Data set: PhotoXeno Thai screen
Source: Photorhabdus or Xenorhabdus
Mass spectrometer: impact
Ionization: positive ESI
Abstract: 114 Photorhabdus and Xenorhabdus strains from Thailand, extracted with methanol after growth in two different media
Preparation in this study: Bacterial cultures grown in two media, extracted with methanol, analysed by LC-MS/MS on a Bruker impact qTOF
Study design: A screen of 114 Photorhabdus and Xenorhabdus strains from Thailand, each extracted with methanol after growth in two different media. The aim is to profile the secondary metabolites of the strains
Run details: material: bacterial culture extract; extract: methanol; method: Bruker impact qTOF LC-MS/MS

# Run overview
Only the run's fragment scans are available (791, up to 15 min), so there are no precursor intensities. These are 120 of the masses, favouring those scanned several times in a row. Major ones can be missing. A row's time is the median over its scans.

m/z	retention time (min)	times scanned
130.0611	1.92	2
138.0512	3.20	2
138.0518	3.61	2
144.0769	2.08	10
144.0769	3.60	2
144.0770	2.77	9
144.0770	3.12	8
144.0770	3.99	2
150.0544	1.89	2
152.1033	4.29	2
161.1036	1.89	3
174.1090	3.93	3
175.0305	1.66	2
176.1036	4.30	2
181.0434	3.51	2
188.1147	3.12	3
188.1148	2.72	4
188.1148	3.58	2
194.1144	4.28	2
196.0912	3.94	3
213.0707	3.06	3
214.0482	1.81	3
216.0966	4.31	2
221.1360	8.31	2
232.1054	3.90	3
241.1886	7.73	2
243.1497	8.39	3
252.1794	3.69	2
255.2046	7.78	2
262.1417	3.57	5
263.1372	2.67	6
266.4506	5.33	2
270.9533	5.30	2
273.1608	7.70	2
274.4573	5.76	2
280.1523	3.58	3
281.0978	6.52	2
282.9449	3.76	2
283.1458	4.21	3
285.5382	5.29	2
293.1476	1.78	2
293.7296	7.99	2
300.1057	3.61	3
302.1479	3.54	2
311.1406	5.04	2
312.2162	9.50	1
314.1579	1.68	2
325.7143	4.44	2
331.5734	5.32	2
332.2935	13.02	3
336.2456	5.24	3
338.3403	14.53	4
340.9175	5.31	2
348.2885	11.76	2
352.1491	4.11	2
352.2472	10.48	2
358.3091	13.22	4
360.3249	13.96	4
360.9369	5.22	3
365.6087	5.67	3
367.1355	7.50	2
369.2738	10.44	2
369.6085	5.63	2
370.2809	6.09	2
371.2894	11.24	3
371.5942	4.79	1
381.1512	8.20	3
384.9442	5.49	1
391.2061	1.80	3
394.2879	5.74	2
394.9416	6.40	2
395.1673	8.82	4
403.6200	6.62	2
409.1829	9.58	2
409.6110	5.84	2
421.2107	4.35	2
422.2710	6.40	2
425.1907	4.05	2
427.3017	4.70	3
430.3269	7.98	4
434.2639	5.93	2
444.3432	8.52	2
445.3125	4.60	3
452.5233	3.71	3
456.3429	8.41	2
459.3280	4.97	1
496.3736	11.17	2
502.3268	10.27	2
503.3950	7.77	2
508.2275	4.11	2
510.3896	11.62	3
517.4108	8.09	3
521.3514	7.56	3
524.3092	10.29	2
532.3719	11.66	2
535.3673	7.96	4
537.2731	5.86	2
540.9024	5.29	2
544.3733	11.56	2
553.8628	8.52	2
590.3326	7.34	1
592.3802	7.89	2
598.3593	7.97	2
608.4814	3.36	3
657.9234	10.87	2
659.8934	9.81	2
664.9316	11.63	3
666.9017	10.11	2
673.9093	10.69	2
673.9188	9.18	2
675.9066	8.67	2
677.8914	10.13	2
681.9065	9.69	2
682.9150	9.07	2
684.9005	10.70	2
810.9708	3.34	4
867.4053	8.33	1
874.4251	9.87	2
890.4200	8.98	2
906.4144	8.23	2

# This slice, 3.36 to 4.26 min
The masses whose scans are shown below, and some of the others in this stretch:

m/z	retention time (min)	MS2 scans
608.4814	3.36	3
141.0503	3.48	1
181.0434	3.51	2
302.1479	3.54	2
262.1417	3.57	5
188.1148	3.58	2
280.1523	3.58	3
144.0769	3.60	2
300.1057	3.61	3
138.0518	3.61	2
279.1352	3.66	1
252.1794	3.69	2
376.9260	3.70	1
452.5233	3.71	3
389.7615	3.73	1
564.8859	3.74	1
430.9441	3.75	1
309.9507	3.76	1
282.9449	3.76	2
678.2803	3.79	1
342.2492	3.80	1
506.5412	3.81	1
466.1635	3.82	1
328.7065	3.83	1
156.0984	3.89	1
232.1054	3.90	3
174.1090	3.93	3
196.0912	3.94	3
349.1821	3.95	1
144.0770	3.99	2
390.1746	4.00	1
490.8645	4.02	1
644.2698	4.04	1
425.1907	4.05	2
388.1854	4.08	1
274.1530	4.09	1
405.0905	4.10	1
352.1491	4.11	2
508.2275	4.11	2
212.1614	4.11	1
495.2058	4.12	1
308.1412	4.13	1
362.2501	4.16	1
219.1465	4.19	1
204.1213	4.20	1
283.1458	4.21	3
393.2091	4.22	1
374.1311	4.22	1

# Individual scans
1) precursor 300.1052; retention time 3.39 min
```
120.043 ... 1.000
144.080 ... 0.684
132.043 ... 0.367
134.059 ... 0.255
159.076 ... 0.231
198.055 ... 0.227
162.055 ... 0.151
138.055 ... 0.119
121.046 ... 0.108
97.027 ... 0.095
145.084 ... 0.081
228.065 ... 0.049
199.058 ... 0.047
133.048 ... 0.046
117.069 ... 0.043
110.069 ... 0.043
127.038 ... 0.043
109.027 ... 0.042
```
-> C13H18NO7+; most likely C13H17NO7 as [M+H]+. No structure assigned. Estimated probability 0.95.
Peaks: m/z 97.027 C5H5O2+; m/z 109.027 C6H5O2+; m/z 117.069 C9H9+; m/z 120.043 C7H6NO+; m/z 127.038 C6H7O3+; m/z 132.043 C8H6NO+; m/z 134.059 C8H8NO+; m/z 138.055 C7H8NO2+; m/z 162.055 C9H8NO2+; m/z 198.055 C12H8NO2+; m/z 228.065 C13H10NO3+
Chance of each structure for C13H17NO7 [M+H]+: O=C(O)c1ccccc1NC1OC(CO)C(O)C(O)C1O: 0.41; 2-[(3,4,5,6-tetrahydroxy-2-oxohexyl)amino]benzoic acid, O=C(O)c1ccccc1NCC(=O)C(O)C(O)C(O)CO: 0.14; not listed: 0.45

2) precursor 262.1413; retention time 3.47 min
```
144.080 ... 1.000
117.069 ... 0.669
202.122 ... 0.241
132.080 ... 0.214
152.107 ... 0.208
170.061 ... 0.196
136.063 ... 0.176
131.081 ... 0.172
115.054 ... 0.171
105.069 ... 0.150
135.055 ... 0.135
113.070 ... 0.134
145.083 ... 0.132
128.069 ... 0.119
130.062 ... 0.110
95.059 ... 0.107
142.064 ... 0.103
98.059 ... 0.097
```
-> Ion formula probably C15H20NO3+. This ion alone may not settle the call. Estimated probability 0.75.
Peaks: m/z 98.059 C5H8NO+; m/z 105.069 C8H9+; m/z 115.054 C9H7+; m/z 117.069 C9H9+; m/z 128.069 C6H10NO2+; m/z 130.062 C9H8N+; m/z 132.080 C9H10N+; m/z 142.064 C10H8N+; m/z 152.107 C9H14NO+; m/z 202.122 C13H16NO+

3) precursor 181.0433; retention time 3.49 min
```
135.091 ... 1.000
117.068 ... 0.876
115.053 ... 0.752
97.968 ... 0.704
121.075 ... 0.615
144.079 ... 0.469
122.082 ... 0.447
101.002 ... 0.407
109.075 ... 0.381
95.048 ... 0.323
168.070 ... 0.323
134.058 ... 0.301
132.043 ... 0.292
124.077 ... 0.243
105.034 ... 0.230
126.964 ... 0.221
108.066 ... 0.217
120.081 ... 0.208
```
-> Unknown.

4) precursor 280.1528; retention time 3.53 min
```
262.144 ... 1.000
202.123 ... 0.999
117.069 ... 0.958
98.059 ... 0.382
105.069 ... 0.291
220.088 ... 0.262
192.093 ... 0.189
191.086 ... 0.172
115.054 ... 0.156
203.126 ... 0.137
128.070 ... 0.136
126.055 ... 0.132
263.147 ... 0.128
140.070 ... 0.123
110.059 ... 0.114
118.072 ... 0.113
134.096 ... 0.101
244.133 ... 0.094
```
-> Ion formula probably C15H22NO4+. Estimated probability 0.86.
Peaks: m/z 98.059 C5H8NO+; m/z 105.069 C8H9+; m/z 110.059 C6H8NO+; m/z 115.054 C9H7+; m/z 117.069 C9H9+; m/z 126.055 C6H8NO2+; m/z 128.070 C6H10NO2+; m/z 134.096 C9H12N+; m/z 140.070 C7H10NO2+; m/z 191.086 C15H11+; m/z 202.123 C13H16NO+; m/z 244.133 C15H18NO2+; m/z 262.144 C15H20NO3+

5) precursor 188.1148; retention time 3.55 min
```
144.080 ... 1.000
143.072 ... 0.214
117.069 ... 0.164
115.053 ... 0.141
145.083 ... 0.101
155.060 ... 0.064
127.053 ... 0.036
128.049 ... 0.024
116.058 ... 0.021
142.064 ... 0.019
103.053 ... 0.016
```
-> Formula candidates: C11H14N3+, score 0.21.

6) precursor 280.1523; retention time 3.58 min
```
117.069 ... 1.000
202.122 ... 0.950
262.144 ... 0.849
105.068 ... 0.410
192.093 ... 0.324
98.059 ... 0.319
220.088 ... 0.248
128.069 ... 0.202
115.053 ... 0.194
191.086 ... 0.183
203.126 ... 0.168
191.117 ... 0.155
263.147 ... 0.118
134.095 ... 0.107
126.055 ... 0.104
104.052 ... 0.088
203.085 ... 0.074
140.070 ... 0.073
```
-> Ion formula probably C15H22NO4+. Estimated probability 0.86.
Peaks: m/z 98.059 C5H8NO+; m/z 105.068 C8H9+; m/z 115.053 C9H7+; m/z 117.069 C9H9+; m/z 126.055 C6H8NO2+; m/z 128.069 C6H10NO2+; m/z 134.095 C9H12N+; m/z 140.070 C7H10NO2+; m/z 191.086 C15H11+; m/z 202.122 C13H16NO+; m/z 262.144 C15H20NO3+

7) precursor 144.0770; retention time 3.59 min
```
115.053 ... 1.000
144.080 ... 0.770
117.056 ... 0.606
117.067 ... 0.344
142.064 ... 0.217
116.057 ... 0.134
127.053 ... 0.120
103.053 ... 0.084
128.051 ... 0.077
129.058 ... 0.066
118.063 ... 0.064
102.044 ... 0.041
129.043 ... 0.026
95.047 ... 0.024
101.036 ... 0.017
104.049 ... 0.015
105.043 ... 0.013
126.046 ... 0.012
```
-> Composition C10H10N+; not identified further. Estimated probability 0.92.
Peaks: m/z 103.053 C8H7+; m/z 115.053 C9H7+; m/z 117.067 C9H9+; m/z 118.063 C8H8N+; m/z 127.053 C10H7+

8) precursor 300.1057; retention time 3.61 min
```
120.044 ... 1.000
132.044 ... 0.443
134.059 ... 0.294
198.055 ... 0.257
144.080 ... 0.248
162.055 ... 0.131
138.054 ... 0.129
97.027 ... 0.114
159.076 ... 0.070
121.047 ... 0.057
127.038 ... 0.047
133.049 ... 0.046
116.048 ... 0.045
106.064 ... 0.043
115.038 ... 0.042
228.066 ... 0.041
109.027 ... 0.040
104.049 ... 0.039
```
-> C13H18NO7+; most likely C13H17NO7 as [M+H]+. No structure assigned. Estimated probability 0.97.
Peaks: m/z 97.027 C5H5O2+; m/z 106.064 C7H8N+; m/z 109.027 C6H5O2+; m/z 115.038 C5H7O3+; m/z 116.048 C8H6N+; m/z 120.044 C7H6NO+; m/z 127.038 C6H7O3+; m/z 132.044 C8H6NO+; m/z 134.059 C8H8NO+; m/z 138.054 C7H8NO2+; m/z 162.055 C9H8NO2+; m/z 198.055 C12H8NO2+; m/z 228.066 C13H10NO3+
Chance of each structure for C13H17NO7 [M+H]+: O=C(O)c1ccccc1NC1OC(CO)C(O)C(O)C1O: 0.41; 2-[(3,4,5,6-tetrahydroxy-2-oxohexyl)amino]benzoic acid, O=C(O)c1ccccc1NCC(=O)C(O)C(O)C(O)CO: 0.14; not listed: 0.45

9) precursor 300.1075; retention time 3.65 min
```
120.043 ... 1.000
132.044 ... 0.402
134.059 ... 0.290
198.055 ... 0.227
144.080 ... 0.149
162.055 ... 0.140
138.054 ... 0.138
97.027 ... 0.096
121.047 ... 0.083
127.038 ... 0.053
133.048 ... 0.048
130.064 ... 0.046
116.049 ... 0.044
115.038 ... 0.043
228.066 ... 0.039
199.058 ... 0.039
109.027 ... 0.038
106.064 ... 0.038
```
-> C13H18NO7+; most likely C13H17NO7 as [M+H]+. No structure assigned. Estimated probability 0.97.
Peaks: m/z 97.027 C5H5O2+; m/z 115.038 C5H7O3+; m/z 116.049 C8H6N+; m/z 120.043 C7H6NO+; m/z 127.038 C6H7O3+; m/z 130.064 C9H8N+; m/z 132.044 C8H6NO+; m/z 134.059 C8H8NO+; m/z 138.054 C7H8NO2+; m/z 162.055 C9H8NO2+; m/z 198.055 C12H8NO2+
Chance of each structure for C13H17NO7 [M+H]+: O=C(O)c1ccccc1NC1OC(CO)C(O)C(O)C1O: 0.41; 2-[(3,4,5,6-tetrahydroxy-2-oxohexyl)amino]benzoic acid, O=C(O)c1ccccc1NCC(=O)C(O)C(O)C(O)CO: 0.14; not listed: 0.45

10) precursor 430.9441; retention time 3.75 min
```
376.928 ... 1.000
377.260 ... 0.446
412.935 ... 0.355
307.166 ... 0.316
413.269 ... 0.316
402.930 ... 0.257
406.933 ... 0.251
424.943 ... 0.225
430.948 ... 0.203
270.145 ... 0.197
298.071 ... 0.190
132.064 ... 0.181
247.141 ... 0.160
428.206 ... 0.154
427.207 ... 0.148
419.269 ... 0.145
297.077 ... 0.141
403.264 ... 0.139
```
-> Mass differences fit H2O to 412.935. Fragments with one fitting formula: 132.064 C5H10NO3+.

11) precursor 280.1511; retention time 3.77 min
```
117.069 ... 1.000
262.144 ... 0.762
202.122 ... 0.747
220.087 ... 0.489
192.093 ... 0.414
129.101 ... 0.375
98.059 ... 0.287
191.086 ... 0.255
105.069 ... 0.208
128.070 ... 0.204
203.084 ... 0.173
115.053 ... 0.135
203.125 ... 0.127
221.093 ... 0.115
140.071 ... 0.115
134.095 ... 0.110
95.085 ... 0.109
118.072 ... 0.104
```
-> Ion formula probably C15H22NO4+. Estimated probability 0.86.
Peaks: m/z 95.085 C7H11+; m/z 98.059 C5H8NO+; m/z 105.069 C8H9+; m/z 115.053 C9H7+; m/z 117.069 C9H9+; m/z 128.070 C6H10NO2+; m/z 134.095 C9H12N+; m/z 140.071 C7H10NO2+; m/z 202.122 C13H16NO+; m/z 262.144 C15H20NO3+

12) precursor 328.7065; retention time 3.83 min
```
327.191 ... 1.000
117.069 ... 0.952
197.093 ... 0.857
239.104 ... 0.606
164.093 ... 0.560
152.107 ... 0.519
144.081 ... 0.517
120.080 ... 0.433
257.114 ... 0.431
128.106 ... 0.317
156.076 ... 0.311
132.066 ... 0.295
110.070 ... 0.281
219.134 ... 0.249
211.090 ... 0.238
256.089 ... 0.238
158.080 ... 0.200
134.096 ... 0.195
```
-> No annotation.

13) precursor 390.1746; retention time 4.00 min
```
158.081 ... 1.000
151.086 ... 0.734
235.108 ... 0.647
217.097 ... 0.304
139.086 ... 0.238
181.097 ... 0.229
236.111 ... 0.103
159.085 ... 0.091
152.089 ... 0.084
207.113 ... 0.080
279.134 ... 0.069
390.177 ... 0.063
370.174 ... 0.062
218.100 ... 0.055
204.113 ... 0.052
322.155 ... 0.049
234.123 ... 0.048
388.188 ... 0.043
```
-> Unassigned.

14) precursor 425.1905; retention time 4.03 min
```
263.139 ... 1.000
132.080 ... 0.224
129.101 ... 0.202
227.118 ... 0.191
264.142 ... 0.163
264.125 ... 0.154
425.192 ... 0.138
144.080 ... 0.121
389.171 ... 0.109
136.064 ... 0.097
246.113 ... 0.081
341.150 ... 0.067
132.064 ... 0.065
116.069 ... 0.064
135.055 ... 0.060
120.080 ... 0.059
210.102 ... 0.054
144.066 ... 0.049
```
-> C20H29N2O8+; most likely C20H28N2O8 as [M+H]+. No structure assigned. A better scan would help confirm this. Estimated probability 0.79.
Peaks: m/z 116.069 C5H10NO2+; m/z 120.080 C8H10N+; m/z 132.064 C5H10NO3+; m/z 132.080 C9H10N+; m/z 135.055 C7H7N2O+; m/z 227.118 C14H15N2O+; m/z 341.150 C19H21N2O4+; m/z 389.171 C20H25N2O6+; m/z 425.192 C20H29N2O8+ precursor
Chance of each structure for C20H28N2O8 [M+H]+: O=C(CNC(Cc1ccccc1)C(=O)N1CCCC1C(=O)O)C(O)C(O)C(O)CO (in silico): 0.14; O=C(O)C1CCCN1C(=O)C(Cc1ccccc1)NCC1(O)OC(CO)C(O)C1O (in silico): 0.03; not listed: 0.83

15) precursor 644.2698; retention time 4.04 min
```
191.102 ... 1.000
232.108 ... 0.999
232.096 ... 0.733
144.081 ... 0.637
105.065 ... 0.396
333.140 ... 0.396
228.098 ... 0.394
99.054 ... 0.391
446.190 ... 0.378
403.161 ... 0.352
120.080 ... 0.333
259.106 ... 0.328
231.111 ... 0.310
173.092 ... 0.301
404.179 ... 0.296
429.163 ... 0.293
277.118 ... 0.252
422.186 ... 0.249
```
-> Unassigned.

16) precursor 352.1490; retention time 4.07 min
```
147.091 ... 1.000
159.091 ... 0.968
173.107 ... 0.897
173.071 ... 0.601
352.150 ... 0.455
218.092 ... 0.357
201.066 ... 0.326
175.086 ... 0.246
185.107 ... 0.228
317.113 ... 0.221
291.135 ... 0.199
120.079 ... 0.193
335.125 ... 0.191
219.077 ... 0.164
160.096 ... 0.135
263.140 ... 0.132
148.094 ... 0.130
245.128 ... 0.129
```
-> Tentatively Cc1cc2nc(C(N)=O)c(=O)n(CC(O)C(O)C(O)CO)c2cc1C (C16H21N3O6, [M+H]+). Estimated probability 0.60.
Peaks: m/z 120.079 C8H10N+; m/z 147.091 C9H11N2+; m/z 159.091 C10H11N2+; m/z 173.071 C10H9N2O+; m/z 173.107 C11H13N2+; m/z 175.086 C10H11N2O+; m/z 185.107 C12H13N2+; m/z 201.066 C11H9N2O2+; m/z 218.092 C11H12N3O2+; m/z 245.128 C14H17N2O2+; m/z 263.140 C14H19N2O3+; m/z 291.135 C15H19N2O4+; m/z 317.113 C16H17N2O5+; m/z 352.150 C16H22N3O6+ precursor
Chance of each structure for C16H21N3O6 [M+H]+: Cc1cc2nc(C(N)=O)c(=O)n(CC(O)C(O)C(O)CO)c2cc1C: 0.60; Cc1ccc2nc(C(N)=O)c(=O)n(CC(O)C(O)C(O)CO)c2c1C: 0.08; not listed: 0.32

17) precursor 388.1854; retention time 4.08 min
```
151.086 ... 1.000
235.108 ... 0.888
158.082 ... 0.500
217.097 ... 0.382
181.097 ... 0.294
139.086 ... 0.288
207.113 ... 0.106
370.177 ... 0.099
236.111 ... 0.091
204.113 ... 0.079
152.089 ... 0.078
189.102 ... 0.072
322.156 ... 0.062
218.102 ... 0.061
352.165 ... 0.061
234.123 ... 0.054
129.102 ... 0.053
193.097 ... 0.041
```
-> Formula candidates: C18H31NO6P+, score 0.58; C20H26N3O5+, score 0.38. Top candidate: [M+H]+ of C18H30NO6P. Under C18H31NO6P+: fragment formulas: 370.177 C18H29NO5P+, 352.165 C18H27NO4P+, 322.156 C17H25NO3P+, 217.097 C10H18O3P+, 193.097 C8H18O3P+, 181.097 C7H18O3P+, 158.082 C7H12NO3+.

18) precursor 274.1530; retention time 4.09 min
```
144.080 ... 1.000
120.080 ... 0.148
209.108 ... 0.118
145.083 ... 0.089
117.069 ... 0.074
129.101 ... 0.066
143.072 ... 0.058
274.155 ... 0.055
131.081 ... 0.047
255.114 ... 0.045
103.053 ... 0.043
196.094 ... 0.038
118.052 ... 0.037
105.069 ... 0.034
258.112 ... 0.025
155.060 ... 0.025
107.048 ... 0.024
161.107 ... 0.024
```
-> Formula candidates: C15H20N3O2+, score 0.57. Top candidate: [M+H]+ of C15H19N3O2. Under C15H20N3O2+: peaks explained: 209.108 C14H13N2+, 131.081 C5H11N2O2+, 120.080 C8H10N+, 117.069 C9H9+, 103.053 C8H7+.

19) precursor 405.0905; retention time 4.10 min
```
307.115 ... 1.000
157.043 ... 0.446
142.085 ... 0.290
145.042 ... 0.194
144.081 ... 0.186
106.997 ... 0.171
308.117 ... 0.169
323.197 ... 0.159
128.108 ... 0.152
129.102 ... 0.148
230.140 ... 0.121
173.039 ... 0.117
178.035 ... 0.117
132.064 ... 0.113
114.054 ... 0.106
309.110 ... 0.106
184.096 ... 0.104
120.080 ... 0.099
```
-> Tentatively CSSCCNC(=O)CCNC(=O)C(O)C(C)(C)COP(=O)(O)O (C12H25N2O7PS2, [M+H]+). A better scan would help confirm this. Estimated probability 0.63.
Peaks: m/z 114.054 C5H8NO2+; m/z 120.080 C8H10N+; m/z 128.108 C7H14NO+; m/z 132.064 C5H10NO3+; m/z 142.085 C7H12NO2+; m/z 178.035 C6H12NOS2+; m/z 184.096 C9H14NO3+
Chance of each structure for C12H25N2O7PS2 [M+H]+: CSSCCNC(=O)CCNC(=O)C(O)C(C)(C)COP(=O)(O)O: 0.63; not listed: 0.37

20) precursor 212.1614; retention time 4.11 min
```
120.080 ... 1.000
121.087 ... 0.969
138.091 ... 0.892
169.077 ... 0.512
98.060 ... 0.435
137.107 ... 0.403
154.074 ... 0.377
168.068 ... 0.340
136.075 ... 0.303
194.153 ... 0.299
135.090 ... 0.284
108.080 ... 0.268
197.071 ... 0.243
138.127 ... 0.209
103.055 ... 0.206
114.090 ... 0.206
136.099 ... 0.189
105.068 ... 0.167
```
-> Formula candidates: C12H22NO2+, score 0.52. Under C12H22NO2+: fragment formulas: 194.153 C12H20NO+, 138.127 C9H16N+, 138.091 C8H12NO+, 114.090 C6H12NO+, 108.080 C7H10N+, 105.068 C8H9+, 103.055 C8H7+, 98.060 C5H8NO+.

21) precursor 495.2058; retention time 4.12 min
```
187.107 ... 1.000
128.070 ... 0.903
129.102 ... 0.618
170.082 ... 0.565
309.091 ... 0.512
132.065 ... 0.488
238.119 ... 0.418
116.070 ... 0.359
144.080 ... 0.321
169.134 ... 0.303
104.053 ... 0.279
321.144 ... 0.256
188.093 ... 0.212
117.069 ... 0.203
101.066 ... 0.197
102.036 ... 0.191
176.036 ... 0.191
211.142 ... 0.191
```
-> Fragments with one fitting formula: 116.070 C5H10NO2+.

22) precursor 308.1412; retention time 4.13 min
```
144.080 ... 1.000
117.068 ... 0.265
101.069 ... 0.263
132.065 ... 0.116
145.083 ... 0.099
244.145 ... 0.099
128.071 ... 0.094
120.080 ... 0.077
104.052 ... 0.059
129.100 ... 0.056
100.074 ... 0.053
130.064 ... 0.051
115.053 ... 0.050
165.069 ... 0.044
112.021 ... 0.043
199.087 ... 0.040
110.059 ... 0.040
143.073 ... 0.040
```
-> Formula candidates: C15H22N3O2S+, score 0.25. Fragments with one fitting formula: 120.080 C8H10N+, 101.069 C4H9N2O+.

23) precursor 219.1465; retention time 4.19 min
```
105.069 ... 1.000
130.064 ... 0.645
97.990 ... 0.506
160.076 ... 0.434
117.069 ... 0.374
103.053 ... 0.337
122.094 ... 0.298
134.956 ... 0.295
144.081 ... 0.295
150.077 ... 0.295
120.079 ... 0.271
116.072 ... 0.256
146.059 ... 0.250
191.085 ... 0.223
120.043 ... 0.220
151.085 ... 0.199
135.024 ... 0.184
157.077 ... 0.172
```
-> Ion formula probably C13H19N2O+. A better scan would help confirm this. Estimated probability 0.65.
Peaks: m/z 103.053 C8H7+; m/z 105.069 C8H9+; m/z 117.069 C9H9+; m/z 120.043 C7H6NO+; m/z 120.079 C8H10N+; m/z 122.094 C8H12N+; m/z 130.064 C9H8N+; m/z 146.059 C9H8NO+; m/z 151.085 C8H11N2O+; m/z 160.076 C10H10NO+

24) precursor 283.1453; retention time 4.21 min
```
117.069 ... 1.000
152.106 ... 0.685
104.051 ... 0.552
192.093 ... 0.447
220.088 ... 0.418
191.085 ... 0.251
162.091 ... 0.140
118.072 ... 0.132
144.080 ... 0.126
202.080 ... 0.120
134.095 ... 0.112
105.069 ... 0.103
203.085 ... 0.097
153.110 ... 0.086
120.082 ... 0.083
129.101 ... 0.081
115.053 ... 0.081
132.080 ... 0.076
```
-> Formula candidates: C14H23N2O2S+, score 0.27.

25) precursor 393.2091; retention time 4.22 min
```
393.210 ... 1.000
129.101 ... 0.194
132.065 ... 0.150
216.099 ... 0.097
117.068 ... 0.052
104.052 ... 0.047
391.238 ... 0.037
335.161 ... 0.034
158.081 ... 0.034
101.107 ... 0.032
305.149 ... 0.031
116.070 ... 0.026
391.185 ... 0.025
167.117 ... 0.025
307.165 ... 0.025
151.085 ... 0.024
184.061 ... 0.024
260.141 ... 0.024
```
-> Fragments with one fitting formula: 116.070 C5H10NO2+, 101.107 C5H13N2+.

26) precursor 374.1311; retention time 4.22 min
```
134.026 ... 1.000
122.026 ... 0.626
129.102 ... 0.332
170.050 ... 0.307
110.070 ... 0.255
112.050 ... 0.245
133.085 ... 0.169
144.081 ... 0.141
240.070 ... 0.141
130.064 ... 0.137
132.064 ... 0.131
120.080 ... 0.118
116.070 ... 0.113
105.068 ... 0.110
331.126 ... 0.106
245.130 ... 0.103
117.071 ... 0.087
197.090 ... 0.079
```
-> C16H21N3NaO6+; most likely C16H21N3O6 as [M+Na]+. No structure assigned. This ion alone may not settle the call. Estimated probability 0.74.
Peaks: m/z 110.070 C5H8N3+; m/z 112.050 C4H6N3O+; m/z 116.070 C5H10NO2+; m/z 117.071 C9H9+; m/z 120.080 C8H10N+; m/z 130.064 C9H8N+; m/z 132.064 C5H10NO3+; m/z 133.085 C6H13O3+; m/z 331.126 C15H20N2NaO5+

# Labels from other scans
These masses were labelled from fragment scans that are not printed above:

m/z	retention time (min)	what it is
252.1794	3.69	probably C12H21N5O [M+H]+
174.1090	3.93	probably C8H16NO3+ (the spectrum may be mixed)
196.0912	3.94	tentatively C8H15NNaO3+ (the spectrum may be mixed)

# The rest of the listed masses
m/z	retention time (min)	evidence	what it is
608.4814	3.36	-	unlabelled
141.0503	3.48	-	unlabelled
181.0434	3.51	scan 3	unlabelled
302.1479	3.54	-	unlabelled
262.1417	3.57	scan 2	tentatively C15H20NO3+
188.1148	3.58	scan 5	unlabelled
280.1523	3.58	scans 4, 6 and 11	tentatively C15H22NO4+
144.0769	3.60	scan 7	C10H10N+
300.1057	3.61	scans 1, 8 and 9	probably C13H17NO7 [M+H]+
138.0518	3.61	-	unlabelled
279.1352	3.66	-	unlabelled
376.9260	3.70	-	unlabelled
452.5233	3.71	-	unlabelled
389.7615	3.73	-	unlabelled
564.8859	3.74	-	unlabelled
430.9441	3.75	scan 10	unlabelled
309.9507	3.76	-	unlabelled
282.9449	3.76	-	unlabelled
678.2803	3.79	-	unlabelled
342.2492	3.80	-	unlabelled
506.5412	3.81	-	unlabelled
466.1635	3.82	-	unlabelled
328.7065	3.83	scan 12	unlabelled
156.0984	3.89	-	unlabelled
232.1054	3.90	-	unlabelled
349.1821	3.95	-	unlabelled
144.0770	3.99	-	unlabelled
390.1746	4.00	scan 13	unlabelled
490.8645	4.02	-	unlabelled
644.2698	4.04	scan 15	unlabelled
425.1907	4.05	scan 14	probably C20H28N2O8 [M+H]+
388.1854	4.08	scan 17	unlabelled
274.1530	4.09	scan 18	unlabelled
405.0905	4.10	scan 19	tentatively CSSCCNC(=O)CCNC(=O)C(O)C(C)(C)COP(=O)(O)O, C12H25N2O7PS2 [M+H]+
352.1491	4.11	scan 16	tentatively Cc1cc2nc(C(N)=O)c(=O)n(CC(O)C(O)C(O)CO)c2cc1C, C16H21N3O6 [M+H]+
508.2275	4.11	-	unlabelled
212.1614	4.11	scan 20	unlabelled
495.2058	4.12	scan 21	unlabelled
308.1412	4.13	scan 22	unlabelled
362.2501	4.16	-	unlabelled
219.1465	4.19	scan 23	tentatively C13H19N2O+
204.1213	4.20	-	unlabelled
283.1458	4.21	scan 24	unlabelled
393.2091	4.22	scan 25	unlabelled
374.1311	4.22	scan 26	probably C16H21N3O6 [M+Na]+